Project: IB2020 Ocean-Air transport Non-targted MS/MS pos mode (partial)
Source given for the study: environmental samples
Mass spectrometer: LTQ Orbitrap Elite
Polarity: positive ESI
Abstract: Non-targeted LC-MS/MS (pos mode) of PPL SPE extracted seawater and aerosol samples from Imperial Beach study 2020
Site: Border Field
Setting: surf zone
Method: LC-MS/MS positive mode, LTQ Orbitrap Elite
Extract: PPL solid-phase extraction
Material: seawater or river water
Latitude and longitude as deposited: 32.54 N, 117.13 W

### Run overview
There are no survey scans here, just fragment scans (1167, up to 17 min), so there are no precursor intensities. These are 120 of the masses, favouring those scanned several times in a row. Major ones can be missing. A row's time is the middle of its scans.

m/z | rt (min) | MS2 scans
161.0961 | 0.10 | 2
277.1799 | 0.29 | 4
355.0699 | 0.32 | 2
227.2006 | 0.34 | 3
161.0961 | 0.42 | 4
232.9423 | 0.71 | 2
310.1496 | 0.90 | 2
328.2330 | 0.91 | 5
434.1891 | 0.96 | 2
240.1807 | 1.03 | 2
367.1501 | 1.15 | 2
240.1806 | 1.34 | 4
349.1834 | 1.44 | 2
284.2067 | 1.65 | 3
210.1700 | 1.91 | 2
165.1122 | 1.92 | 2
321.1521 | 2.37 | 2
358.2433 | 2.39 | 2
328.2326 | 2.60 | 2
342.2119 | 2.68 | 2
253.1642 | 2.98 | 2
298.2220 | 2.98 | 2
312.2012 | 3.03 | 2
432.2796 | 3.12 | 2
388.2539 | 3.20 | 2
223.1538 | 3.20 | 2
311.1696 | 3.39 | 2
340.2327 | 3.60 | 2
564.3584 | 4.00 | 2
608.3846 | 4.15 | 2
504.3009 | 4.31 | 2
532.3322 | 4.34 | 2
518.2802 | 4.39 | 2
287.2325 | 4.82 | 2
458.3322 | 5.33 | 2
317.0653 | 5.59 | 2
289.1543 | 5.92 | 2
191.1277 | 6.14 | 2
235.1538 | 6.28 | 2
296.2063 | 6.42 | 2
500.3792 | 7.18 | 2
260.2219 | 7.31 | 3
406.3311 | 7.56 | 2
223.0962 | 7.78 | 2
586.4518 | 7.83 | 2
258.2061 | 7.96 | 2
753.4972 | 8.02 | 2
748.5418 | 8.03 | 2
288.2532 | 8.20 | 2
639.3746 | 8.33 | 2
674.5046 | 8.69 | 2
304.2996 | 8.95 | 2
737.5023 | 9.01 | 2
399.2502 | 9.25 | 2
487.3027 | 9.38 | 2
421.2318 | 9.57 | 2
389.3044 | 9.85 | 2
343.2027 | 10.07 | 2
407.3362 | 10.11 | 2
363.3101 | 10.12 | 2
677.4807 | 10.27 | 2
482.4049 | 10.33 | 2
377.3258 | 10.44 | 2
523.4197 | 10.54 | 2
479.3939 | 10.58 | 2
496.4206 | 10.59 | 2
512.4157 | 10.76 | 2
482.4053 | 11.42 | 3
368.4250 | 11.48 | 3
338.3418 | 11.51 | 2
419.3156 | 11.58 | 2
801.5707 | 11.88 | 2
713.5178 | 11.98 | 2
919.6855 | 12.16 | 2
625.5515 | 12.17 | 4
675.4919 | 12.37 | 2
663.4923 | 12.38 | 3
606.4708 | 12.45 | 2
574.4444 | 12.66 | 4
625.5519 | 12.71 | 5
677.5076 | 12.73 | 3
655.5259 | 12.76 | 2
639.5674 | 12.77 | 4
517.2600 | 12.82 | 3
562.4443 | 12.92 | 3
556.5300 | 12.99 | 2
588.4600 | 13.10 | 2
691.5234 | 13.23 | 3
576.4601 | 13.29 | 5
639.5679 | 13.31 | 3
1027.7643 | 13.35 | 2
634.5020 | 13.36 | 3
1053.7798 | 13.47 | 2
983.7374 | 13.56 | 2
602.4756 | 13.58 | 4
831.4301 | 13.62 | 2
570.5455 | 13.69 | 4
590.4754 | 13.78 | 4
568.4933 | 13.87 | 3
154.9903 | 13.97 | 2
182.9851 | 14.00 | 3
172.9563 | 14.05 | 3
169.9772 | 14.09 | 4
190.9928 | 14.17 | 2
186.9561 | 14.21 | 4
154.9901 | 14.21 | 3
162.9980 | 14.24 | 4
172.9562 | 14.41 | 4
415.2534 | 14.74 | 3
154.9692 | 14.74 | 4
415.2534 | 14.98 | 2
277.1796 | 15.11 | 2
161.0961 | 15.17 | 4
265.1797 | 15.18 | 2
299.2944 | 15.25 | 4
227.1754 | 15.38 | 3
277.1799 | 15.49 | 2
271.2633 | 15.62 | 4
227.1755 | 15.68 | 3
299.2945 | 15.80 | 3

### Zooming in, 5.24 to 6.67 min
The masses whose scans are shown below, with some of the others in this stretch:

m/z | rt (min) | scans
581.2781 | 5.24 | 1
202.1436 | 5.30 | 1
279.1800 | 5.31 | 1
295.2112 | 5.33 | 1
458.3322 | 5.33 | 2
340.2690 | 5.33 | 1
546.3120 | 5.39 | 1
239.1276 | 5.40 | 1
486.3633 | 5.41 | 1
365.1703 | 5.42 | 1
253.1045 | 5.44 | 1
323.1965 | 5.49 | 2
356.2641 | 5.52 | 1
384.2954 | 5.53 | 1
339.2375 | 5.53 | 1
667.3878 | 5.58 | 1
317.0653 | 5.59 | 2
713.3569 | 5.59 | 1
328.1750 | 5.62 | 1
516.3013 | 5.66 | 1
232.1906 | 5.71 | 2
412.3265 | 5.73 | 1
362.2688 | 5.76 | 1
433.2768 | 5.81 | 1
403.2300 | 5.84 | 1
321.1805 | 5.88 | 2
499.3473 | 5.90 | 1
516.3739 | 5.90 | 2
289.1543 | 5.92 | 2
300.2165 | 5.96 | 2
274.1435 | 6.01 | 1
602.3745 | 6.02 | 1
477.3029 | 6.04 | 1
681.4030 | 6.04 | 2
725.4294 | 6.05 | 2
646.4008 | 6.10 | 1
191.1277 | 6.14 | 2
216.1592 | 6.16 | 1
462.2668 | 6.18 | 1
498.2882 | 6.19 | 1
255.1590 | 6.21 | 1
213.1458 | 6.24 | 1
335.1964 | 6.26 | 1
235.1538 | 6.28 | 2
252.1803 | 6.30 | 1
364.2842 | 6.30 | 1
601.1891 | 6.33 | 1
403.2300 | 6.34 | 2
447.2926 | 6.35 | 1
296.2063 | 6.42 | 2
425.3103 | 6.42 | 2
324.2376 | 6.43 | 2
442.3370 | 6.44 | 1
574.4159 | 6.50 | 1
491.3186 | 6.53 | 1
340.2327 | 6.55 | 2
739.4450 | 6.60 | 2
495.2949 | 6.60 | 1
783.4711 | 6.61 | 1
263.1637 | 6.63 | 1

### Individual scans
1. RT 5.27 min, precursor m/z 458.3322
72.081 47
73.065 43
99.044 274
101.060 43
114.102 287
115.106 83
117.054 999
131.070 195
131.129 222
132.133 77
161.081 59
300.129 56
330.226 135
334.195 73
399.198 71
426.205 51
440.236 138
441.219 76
Best ion formula, uncertain: C21H48NO9+. This ion alone may not settle the call. Estimated probability 0.63.
Peaks: m/z 161.081 C7H13O4+; m/z 131.070 C6H11O3+; m/z 117.054 C5H9O3+; m/z 101.060 C5H9O2+; m/z 99.044 C5H7O2+; m/z 73.065 C4H9O+

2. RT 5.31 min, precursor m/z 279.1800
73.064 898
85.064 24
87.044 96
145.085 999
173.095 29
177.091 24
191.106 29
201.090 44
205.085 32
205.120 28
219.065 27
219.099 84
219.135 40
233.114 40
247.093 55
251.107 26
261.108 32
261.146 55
Ion C13H27O6+, likely [M+H]+ of C13H26O6; structure open. Estimated probability 0.83.
Peaks: m/z 145.085 C7H13O3+; m/z 87.044 C4H7O2+; m/z 73.064 C4H9O+

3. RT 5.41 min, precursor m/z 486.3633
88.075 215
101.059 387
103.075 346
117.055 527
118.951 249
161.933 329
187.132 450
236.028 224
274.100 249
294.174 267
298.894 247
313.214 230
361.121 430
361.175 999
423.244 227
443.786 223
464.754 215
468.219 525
Fragments with one fitting formula: 117.055 C5H9O3+, 103.075 C5H11O2+, 101.059 C5H9O2+, 88.075 C4H10NO+. No confident formula. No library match.

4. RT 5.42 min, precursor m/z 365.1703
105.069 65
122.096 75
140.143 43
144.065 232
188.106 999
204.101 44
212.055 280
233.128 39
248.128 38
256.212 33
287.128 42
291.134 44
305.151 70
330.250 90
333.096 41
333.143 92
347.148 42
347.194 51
Ion C18H25N2O6+, likely [M+H]+ of C18H24N2O6; structure open. Estimated probability 0.93. Likely class: Carboxylic acids and derivatives.
Peaks: m/z 333.143 C17H21N2O5+ (loss of CH4O); m/z 212.055 C9H10NO5+; m/z 204.101 C12H14NO2+; m/z 188.106 C12H14NO+; m/z 144.065 C6H10NO3+; m/z 140.143 C9H18N+; m/z 122.096 C8H12N+; m/z 105.069 C8H9+

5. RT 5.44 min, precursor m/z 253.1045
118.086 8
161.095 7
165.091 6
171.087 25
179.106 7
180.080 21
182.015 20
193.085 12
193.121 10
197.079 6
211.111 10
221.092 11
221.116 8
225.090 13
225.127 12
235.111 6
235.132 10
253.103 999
Fragments with one fitting formula: 171.087 C6H11N4O2+, 118.086 C5H12NO2+. No confident formula. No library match.

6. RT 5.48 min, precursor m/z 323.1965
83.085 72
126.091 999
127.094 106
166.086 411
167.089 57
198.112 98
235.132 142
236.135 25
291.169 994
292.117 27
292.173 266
Ion C17H27N2O4+, likely [M+H]+ of C17H26N2O4; structure open. Estimated probability 0.74.
Peaks: m/z 291.169 C16H23N2O3+ (loss of CH4O); m/z 235.132 C14H19O3+ (loss of C3H8N2O); m/z 198.112 C10H16NO3+; m/z 166.086 C9H12NO2+; m/z 126.091 C7H12NO+; m/z 83.085 C6H11+

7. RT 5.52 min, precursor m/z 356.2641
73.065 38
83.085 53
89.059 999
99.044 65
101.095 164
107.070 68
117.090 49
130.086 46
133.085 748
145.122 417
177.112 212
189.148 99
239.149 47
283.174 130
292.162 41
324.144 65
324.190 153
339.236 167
[M+NH4]+ of C16H34O7; best candidate, uncertain: CCCCOCCOCCOCCOCCOCCOCCO. Estimated probability 0.69. Likely class: Organooxygen compounds.
Possible structures for C16H34O7 [M+NH4]+ (probability): CCCCOCCOCCOCCOCCOCCOCCO, p=0.69; CC(C)COCCOCCOCCOCCOCCOCCO, p=0.03; something else, p=0.28
Peaks: m/z 339.236 C16H35O7+ (loss of NH3); m/z 283.174 C12H27O7+ (loss of C4H11N); m/z 239.149 C10H23O6+; m/z 189.148 C10H21O3+; m/z 177.112 C8H17O4+; m/z 145.122 C8H17O2+; m/z 133.085 C6H13O3+; m/z 117.090 C6H13O2+; m/z 107.070 C4H11O3+; m/z 101.095 C6H13O+; m/z 99.044 C5H7O2+; m/z 89.059 C4H9O2+; m/z 83.085 C6H11+

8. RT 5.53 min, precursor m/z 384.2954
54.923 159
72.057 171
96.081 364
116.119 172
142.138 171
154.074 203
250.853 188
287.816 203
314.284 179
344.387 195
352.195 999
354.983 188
The ion is C18H42NO7+. This scan alone may not settle the call.

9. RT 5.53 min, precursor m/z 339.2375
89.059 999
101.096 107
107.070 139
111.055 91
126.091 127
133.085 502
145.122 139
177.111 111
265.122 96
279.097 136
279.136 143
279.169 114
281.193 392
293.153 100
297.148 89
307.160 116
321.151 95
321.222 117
Comes out with scan 7, and the two masses fit one molecule, C16H34O7, as [M+NH4]+ there and [M+H]+ here. So this ion is probably C16H35O7+.
Possible structures for C16H34O7 [M+H]+ (probability): CCCCOCCOCCOCCOCCOCCOCCO, p=0.20; 2-[2-[2-[2-(4,4-diethoxybutoxy)ethoxy]ethoxy]ethoxy]ethanol, CCOC(CCCOCCOCCOCCOCCO)OCC, p=0.05; something else, p=0.75
Peaks: m/z 177.111 C8H17O4+; m/z 145.122 C8H17O2+; m/z 133.085 C6H13O3+; m/z 107.070 C4H11O3+; m/z 101.096 C6H13O+; m/z 89.059 C4H9O2+

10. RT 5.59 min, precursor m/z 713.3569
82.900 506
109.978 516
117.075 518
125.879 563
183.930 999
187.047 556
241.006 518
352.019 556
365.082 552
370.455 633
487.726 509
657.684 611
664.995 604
The ion is C30H58NaO17+. This ion alone may not settle the call.

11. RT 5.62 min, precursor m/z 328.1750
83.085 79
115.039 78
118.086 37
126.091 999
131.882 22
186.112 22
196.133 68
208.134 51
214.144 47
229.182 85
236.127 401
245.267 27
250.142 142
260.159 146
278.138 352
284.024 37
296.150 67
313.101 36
The ion is C16H26NO6+. Estimated probability 0.96.
Peaks: m/z 278.138 C15H20NO4+; m/z 250.142 C14H20NO3+ (loss of C2H6O3); m/z 236.127 C13H18NO3+ (loss of C3H8O3); m/z 126.091 C7H12NO+; m/z 115.039 C5H7O3+; m/z 83.085 C6H11+

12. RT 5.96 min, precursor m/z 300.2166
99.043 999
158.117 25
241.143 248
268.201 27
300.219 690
The ion is C16H30NO4+. Estimated probability 1.00. Likely class: Fatty Acyls.
Possible structures for C16H30NO4 [M]+ (probability): [4-carboxy-3-[(E)-oct-2-enoyl]oxybutyl]-trimethylazanium, CCCCCC=CC(=O)OC(CC[N+](C)(C)C)CC(=O)O, p=0.24; something else, p=0.76
Peaks: m/z 300.219 precursor; m/z 241.143 C13H21O4+ (loss of C3H9N); m/z 99.043 C5H7O2+

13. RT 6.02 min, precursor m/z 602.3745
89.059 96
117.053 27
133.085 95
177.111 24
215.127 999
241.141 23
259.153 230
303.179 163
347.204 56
Ion C27H56NO13+, likely [M+NH4]+ of C27H52O13; structure open. Estimated probability 0.97.
Possible structures for C27H52O13 [M+NH4]+ (probability): O=C(O)CCCCCCCC(=O)OCCOCCOCCOCCOCCOCCOCCOCCOCCO (in silico), p=0.15; O=C(CCCCCCCC(=O)OCCOCCOCCOCCOCCO)OCCOCCOCCOCCO (in silico), p=0.07; something else, p=0.78
Peaks: m/z 303.179 C15H27O6+; m/z 259.153 C13H23O5+; m/z 215.127 C11H19O4+; m/z 133.085 C6H13O3+; m/z 89.059 C4H9O2+

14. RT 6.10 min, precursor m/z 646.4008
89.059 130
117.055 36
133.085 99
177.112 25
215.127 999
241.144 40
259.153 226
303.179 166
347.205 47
Ion C29H60NO14+, likely [M+NH4]+ of C29H56O14; structure open. Estimated probability 0.97.
Possible structures for C29H56O14 [M+NH4]+ (probability): O=C(O)CCCCCCCC(=O)OCCOCCOCCOCCOCCOCCOCCOCCOCCOCCO (in silico), p=0.16; something else, p=0.84
Peaks: m/z 347.205 C17H31O7+; m/z 303.179 C15H27O6+; m/z 259.153 C13H23O5+; m/z 215.127 C11H19O4+; m/z 133.085 C6H13O3+; m/z 89.059 C4H9O2+

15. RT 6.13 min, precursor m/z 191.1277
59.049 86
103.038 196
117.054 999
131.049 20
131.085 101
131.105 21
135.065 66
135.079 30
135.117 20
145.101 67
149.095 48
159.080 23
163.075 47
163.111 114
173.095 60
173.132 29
Ion C9H19O4+, likely [M+H]+ of C9H18O4; structure open. Estimated probability 0.94.
Peaks: m/z 135.065 C5H11O4+ (loss of C4H8); m/z 117.054 C5H9O3+ (loss of C4H10O); m/z 103.038 C4H7O3+ (loss of C5H12O); m/z 59.049 C3H7O+

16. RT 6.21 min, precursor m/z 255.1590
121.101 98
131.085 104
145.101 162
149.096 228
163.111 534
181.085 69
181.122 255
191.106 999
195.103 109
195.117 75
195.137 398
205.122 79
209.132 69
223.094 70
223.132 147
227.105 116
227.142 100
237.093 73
The ion is C14H23O4+. Estimated probability 1.00.
Peaks: m/z 223.132 C13H19O3+ (loss of CH4O); m/z 205.122 C13H17O2+; m/z 195.137 C12H19O2+ (loss of C2H4O2); m/z 191.106 C12H15O2+; m/z 181.122 C11H17O2+ (loss of C3H6O2); m/z 181.085 C10H13O3+ (loss of C4H10O); m/z 163.111 C11H15O+ (loss of C3H8O3); m/z 149.096 C10H13O+; m/z 145.101 C11H13+; m/z 131.085 C10H11+; m/z 121.101 C9H13+

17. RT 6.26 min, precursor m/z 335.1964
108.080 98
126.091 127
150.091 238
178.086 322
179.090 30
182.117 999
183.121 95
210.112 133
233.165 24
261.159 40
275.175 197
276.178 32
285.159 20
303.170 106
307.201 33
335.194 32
Ion C18H27N2O4+, likely [M+H]+ of C18H26N2O4; structure open. Estimated probability 0.85.
Peaks: m/z 335.194 precursor; m/z 303.170 C17H23N2O3+ (loss of CH4O); m/z 275.175 C16H23N2O2+ (loss of C2H4O2); m/z 261.159 C15H21N2O2+ (loss of C3H6O2); m/z 210.112 C11H16NO3+; m/z 182.117 C10H16NO2+; m/z 178.086 C10H12NO2+; m/z 150.091 C9H12NO+; m/z 126.091 C7H12NO+; m/z 108.080 C7H10N+

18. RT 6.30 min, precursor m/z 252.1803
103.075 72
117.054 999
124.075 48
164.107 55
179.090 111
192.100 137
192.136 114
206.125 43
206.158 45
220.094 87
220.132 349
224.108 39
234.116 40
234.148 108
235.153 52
Ion C11H26NO5+, likely [M+NH4]+ of C11H22O5; structure open. Estimated probability 0.91.
Peaks: m/z 179.090 C7H15O5+ (loss of C4H11N); m/z 164.107 C10H14NO+; m/z 117.054 C5H9O3+; m/z 103.075 C5H11O2+

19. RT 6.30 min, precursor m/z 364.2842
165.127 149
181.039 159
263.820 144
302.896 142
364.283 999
Best ion formula, uncertain: C22H38NO3+.

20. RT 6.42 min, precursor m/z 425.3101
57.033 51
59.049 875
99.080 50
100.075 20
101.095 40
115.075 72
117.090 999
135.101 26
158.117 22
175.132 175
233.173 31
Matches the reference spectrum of PPG (7). Formula C21H44O8, ion [M+H]+, structure CC(COC(C)COC(C)COC(C)COC(C)COC(C)CO)OCC(C)O. Belongs to Organic oxygen compounds / Organooxygen compounds.
Peaks: m/z 233.173 C12H25O4+; m/z 175.132 C9H19O3+; m/z 117.090 C6H13O2+; m/z 115.075 C6H11O2+; m/z 99.080 C6H11O+; m/z 59.049 C3H7O+; m/z 57.033 C3H5O+

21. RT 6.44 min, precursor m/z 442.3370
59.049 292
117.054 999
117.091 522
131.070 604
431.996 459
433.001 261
Appears at about the same time as scan 20, and the two masses fit one molecule, C21H44O8, as [M+H]+ there and [M+NH4]+ here. [M+NH4]+ of C21H44O8, probably PPG (7), CC(O)COC(C)COC(C)COC(C)COC(C)COC(C)COC(C)CO. Estimated probability 0.81. Likely class: Organooxygen compounds. This scan alone may not settle the call.
Possible structures for C21H44O8 [M+NH4]+ (probability): PPG (7), CC(O)COC(C)COC(C)COC(C)COC(C)COC(C)COC(C)CO, p=0.81; something else, p=0.19
Peaks: m/z 131.070 C6H11O3+; m/z 117.091 C6H13O2+; m/z 117.054 C5H9O3+; m/z 59.049 C3H7O+

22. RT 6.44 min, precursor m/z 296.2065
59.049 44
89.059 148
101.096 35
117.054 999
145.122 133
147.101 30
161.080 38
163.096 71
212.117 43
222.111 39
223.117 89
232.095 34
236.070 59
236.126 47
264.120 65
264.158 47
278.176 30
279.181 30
[M+NH4]+ of C13H26O6; best candidate, uncertain: methyl 2-[2-[2-(2-butoxyethoxy)ethoxy]ethoxy]acetate, CCCCOCCOCCOCCOCC(=O)OC. Estimated probability 0.63.
Possible structures for C13H26O6 [M+NH4]+ (probability): methyl 2-[2-[2-(2-butoxyethoxy)ethoxy]ethoxy]acetate, CCCCOCCOCCOCCOCC(=O)OC, p=0.63; something else, p=0.37
Peaks: m/z 223.117 C9H19O6+ (loss of C4H11N); m/z 163.096 C7H15O4+; m/z 145.122 C8H17O2+; m/z 117.054 C5H9O3+; m/z 89.059 C4H9O2+; m/z 59.049 C3H7O+

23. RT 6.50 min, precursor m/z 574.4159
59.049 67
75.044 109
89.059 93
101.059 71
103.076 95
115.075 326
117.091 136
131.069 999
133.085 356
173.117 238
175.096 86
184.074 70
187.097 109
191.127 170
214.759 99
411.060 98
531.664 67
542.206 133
Best ion formula, uncertain: C27H60NO11+. Estimated probability 0.58.
Possible structures for C27H56O11 [M+NH4]+ (probability): CCCCCCCOCCOCCOCCOCCOCCOCCOCCOCCOCCOCCO, p=0.14; CCCCCCCC(O)COCCOCCOCCOCCOCCOCCOCCOCCOCCO, p=0.04; something else, p=0.82
Peaks: m/z 191.127 C9H19O4+; m/z 175.096 C8H15O4+; m/z 173.117 C9H17O3+; m/z 133.085 C6H13O3+; m/z 131.069 C6H11O3+; m/z 117.091 C6H13O2+; m/z 115.075 C6H11O2+; m/z 103.076 C5H11O2+; m/z 101.059 C5H9O2+; m/z 89.059 C4H9O2+; m/z 75.044 C3H7O2+; m/z 59.049 C3H7O+

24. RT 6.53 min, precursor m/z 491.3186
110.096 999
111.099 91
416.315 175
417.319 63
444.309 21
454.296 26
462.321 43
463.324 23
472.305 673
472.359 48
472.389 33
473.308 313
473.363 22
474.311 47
The ion is C23H48NaO9+. This ion alone may not settle the call.

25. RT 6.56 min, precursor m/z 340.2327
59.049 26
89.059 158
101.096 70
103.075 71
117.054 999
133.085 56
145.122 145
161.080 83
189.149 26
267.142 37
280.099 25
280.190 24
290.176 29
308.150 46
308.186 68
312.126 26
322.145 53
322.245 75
[M+NH4]+ of C15H30O7, probably CCCCOCCOCCOCCOCCOCC(=O)OC. Estimated probability 0.71.
Possible structures for C15H30O7 [M+NH4]+ (probability): CCCCOCCOCCOCCOCCOCC(=O)OC, p=0.71; something else, p=0.29
Peaks: m/z 161.080 C7H13O4+; m/z 145.122 C8H17O2+; m/z 133.085 C6H13O3+; m/z 117.054 C5H9O3+; m/z 103.075 C5H11O2+; m/z 101.096 C6H13O+; m/z 89.059 C4H9O2+

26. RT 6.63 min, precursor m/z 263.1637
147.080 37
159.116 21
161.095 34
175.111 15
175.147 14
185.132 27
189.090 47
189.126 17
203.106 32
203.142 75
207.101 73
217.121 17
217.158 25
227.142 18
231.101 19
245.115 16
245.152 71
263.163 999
The ion is C16H23O3+. Estimated probability 1.00.
Peaks: m/z 263.163 precursor; m/z 245.152 C16H21O2+ (loss of H2O); m/z 227.142 C16H19O+ (loss of 2 H2O); m/z 217.158 C15H21O+ (loss of CH2O2); m/z 217.121 C14H17O2+ (loss of C2H6O); m/z 207.101 C12H15O3+ (loss of C4H8); m/z 203.142 C14H19O+ (loss of C2H4O2); m/z 203.106 C13H15O2+ (loss of C3H8O); m/z 189.126 C13H17O+ (loss of C3H6O2); m/z 189.090 C12H13O2+ (loss of C4H10O); m/z 185.132 C14H17+ (loss of C2H6O3); m/z 175.147 C13H19+ (loss of C3H4O3); m/z 175.111 C12H15O+ (loss of C4H8O2); m/z 161.095 C11H13O+; m/z 159.116 C12H15+; m/z 147.080 C10H11O+

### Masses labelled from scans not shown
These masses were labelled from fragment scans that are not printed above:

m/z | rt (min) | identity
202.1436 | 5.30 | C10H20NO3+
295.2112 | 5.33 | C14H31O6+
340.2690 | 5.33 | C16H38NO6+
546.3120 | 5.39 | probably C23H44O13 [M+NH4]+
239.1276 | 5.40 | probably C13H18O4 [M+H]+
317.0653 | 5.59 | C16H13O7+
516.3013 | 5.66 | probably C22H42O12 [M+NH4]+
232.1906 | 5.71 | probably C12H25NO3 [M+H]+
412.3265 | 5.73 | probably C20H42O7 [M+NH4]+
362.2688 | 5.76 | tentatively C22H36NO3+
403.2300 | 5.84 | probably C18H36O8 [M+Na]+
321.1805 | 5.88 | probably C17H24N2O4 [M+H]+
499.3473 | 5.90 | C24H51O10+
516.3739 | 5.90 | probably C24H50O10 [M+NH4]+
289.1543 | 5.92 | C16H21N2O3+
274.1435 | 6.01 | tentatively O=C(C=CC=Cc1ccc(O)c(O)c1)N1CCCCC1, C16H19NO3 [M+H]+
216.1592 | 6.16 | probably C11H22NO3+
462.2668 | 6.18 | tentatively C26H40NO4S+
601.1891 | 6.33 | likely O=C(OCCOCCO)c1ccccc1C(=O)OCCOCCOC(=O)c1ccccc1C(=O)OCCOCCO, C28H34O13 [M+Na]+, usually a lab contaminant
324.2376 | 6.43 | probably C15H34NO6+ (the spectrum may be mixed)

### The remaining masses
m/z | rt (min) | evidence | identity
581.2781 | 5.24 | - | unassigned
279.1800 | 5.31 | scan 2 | probably C13H26O6 [M+H]+
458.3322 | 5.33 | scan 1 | tentatively C21H48NO9+
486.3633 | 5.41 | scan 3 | unassigned
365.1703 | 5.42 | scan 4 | probably C18H24N2O6 [M+H]+
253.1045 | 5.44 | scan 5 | unassigned
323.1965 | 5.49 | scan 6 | probably C17H26N2O4 [M+H]+
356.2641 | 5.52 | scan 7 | tentatively CCCCOCCOCCOCCOCCOCCOCCO, C16H34O7 [M+NH4]+, usually a lab contaminant
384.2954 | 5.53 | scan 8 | probably C18H42NO7+
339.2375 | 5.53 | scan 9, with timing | probably [M+H]+ of the molecule that gives 356.2641 (tentatively CCCCOCCOCCOCCOCCOCCOCCO), usually a lab contaminant
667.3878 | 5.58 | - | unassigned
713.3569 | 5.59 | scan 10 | probably C30H58NaO17+
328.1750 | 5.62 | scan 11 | C16H26NO6+
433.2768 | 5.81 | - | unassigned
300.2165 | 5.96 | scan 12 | C16H30NO4+
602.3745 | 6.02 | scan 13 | probably C27H52O13 [M+NH4]+
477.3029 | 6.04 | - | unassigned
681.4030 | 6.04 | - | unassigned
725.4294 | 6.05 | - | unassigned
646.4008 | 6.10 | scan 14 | probably C29H56O14 [M+NH4]+
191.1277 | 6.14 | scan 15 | probably C9H18O4 [M+H]+
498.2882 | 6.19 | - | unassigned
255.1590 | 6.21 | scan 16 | C14H23O4+
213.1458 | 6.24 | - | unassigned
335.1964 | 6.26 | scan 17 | probably C18H26N2O4 [M+H]+
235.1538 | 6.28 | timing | probably [M+H]+ of the molecule that gives 252.1803 (C11H22O5)
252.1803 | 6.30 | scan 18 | probably C11H22O5 [M+NH4]+
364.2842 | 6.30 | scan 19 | tentatively C22H38NO3+
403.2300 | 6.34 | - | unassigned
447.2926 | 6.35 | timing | probably [M+Na]+ of the molecule that gives 425.3103 (putatively PPG (7)), usually a lab contaminant
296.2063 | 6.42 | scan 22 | tentatively methyl 2-[2-[2-(2-butoxyethoxy)ethoxy]ethoxy]acetate, C13H26O6 [M+NH4]+, usually a lab contaminant
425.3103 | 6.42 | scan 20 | putatively PPG (7), C21H44O8 [M+H]+, usually a lab contaminant
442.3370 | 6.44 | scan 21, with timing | probably [M+NH4]+ of the molecule that gives 425.3103 (putatively PPG (7)), usually a lab contaminant
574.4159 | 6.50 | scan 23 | tentatively C27H60NO11+
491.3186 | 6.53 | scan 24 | probably C23H48NaO9+
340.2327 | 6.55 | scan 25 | likely CCCCOCCOCCOCCOCCOCC(=O)OC, C15H30O7 [M+NH4]+, usually a lab contaminant
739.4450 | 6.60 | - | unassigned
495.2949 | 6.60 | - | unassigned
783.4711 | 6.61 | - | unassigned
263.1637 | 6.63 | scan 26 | C16H23O3+

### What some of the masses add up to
- At 5.52 min, 2 masses probably come from one molecule, tentatively CCCCOCCOCCOCCOCCOCCOCCO (C16H34O7), usually a lab contaminant: 356.2641 [M+NH4]+ and 339.2375 [M+H]+.
- At 6.30 min, 2 masses probably come from one molecule, C11H22O5: 252.1803 [M+NH4]+ and 235.1538 [M+H]+.
- At 6.42 min, 3 masses probably come from one molecule, putatively PPG (7) (C21H44O8), usually a lab contaminant: 425.3103 [M+H]+, 447.2926 [M+Na]+ and 442.3370 [M+NH4]+.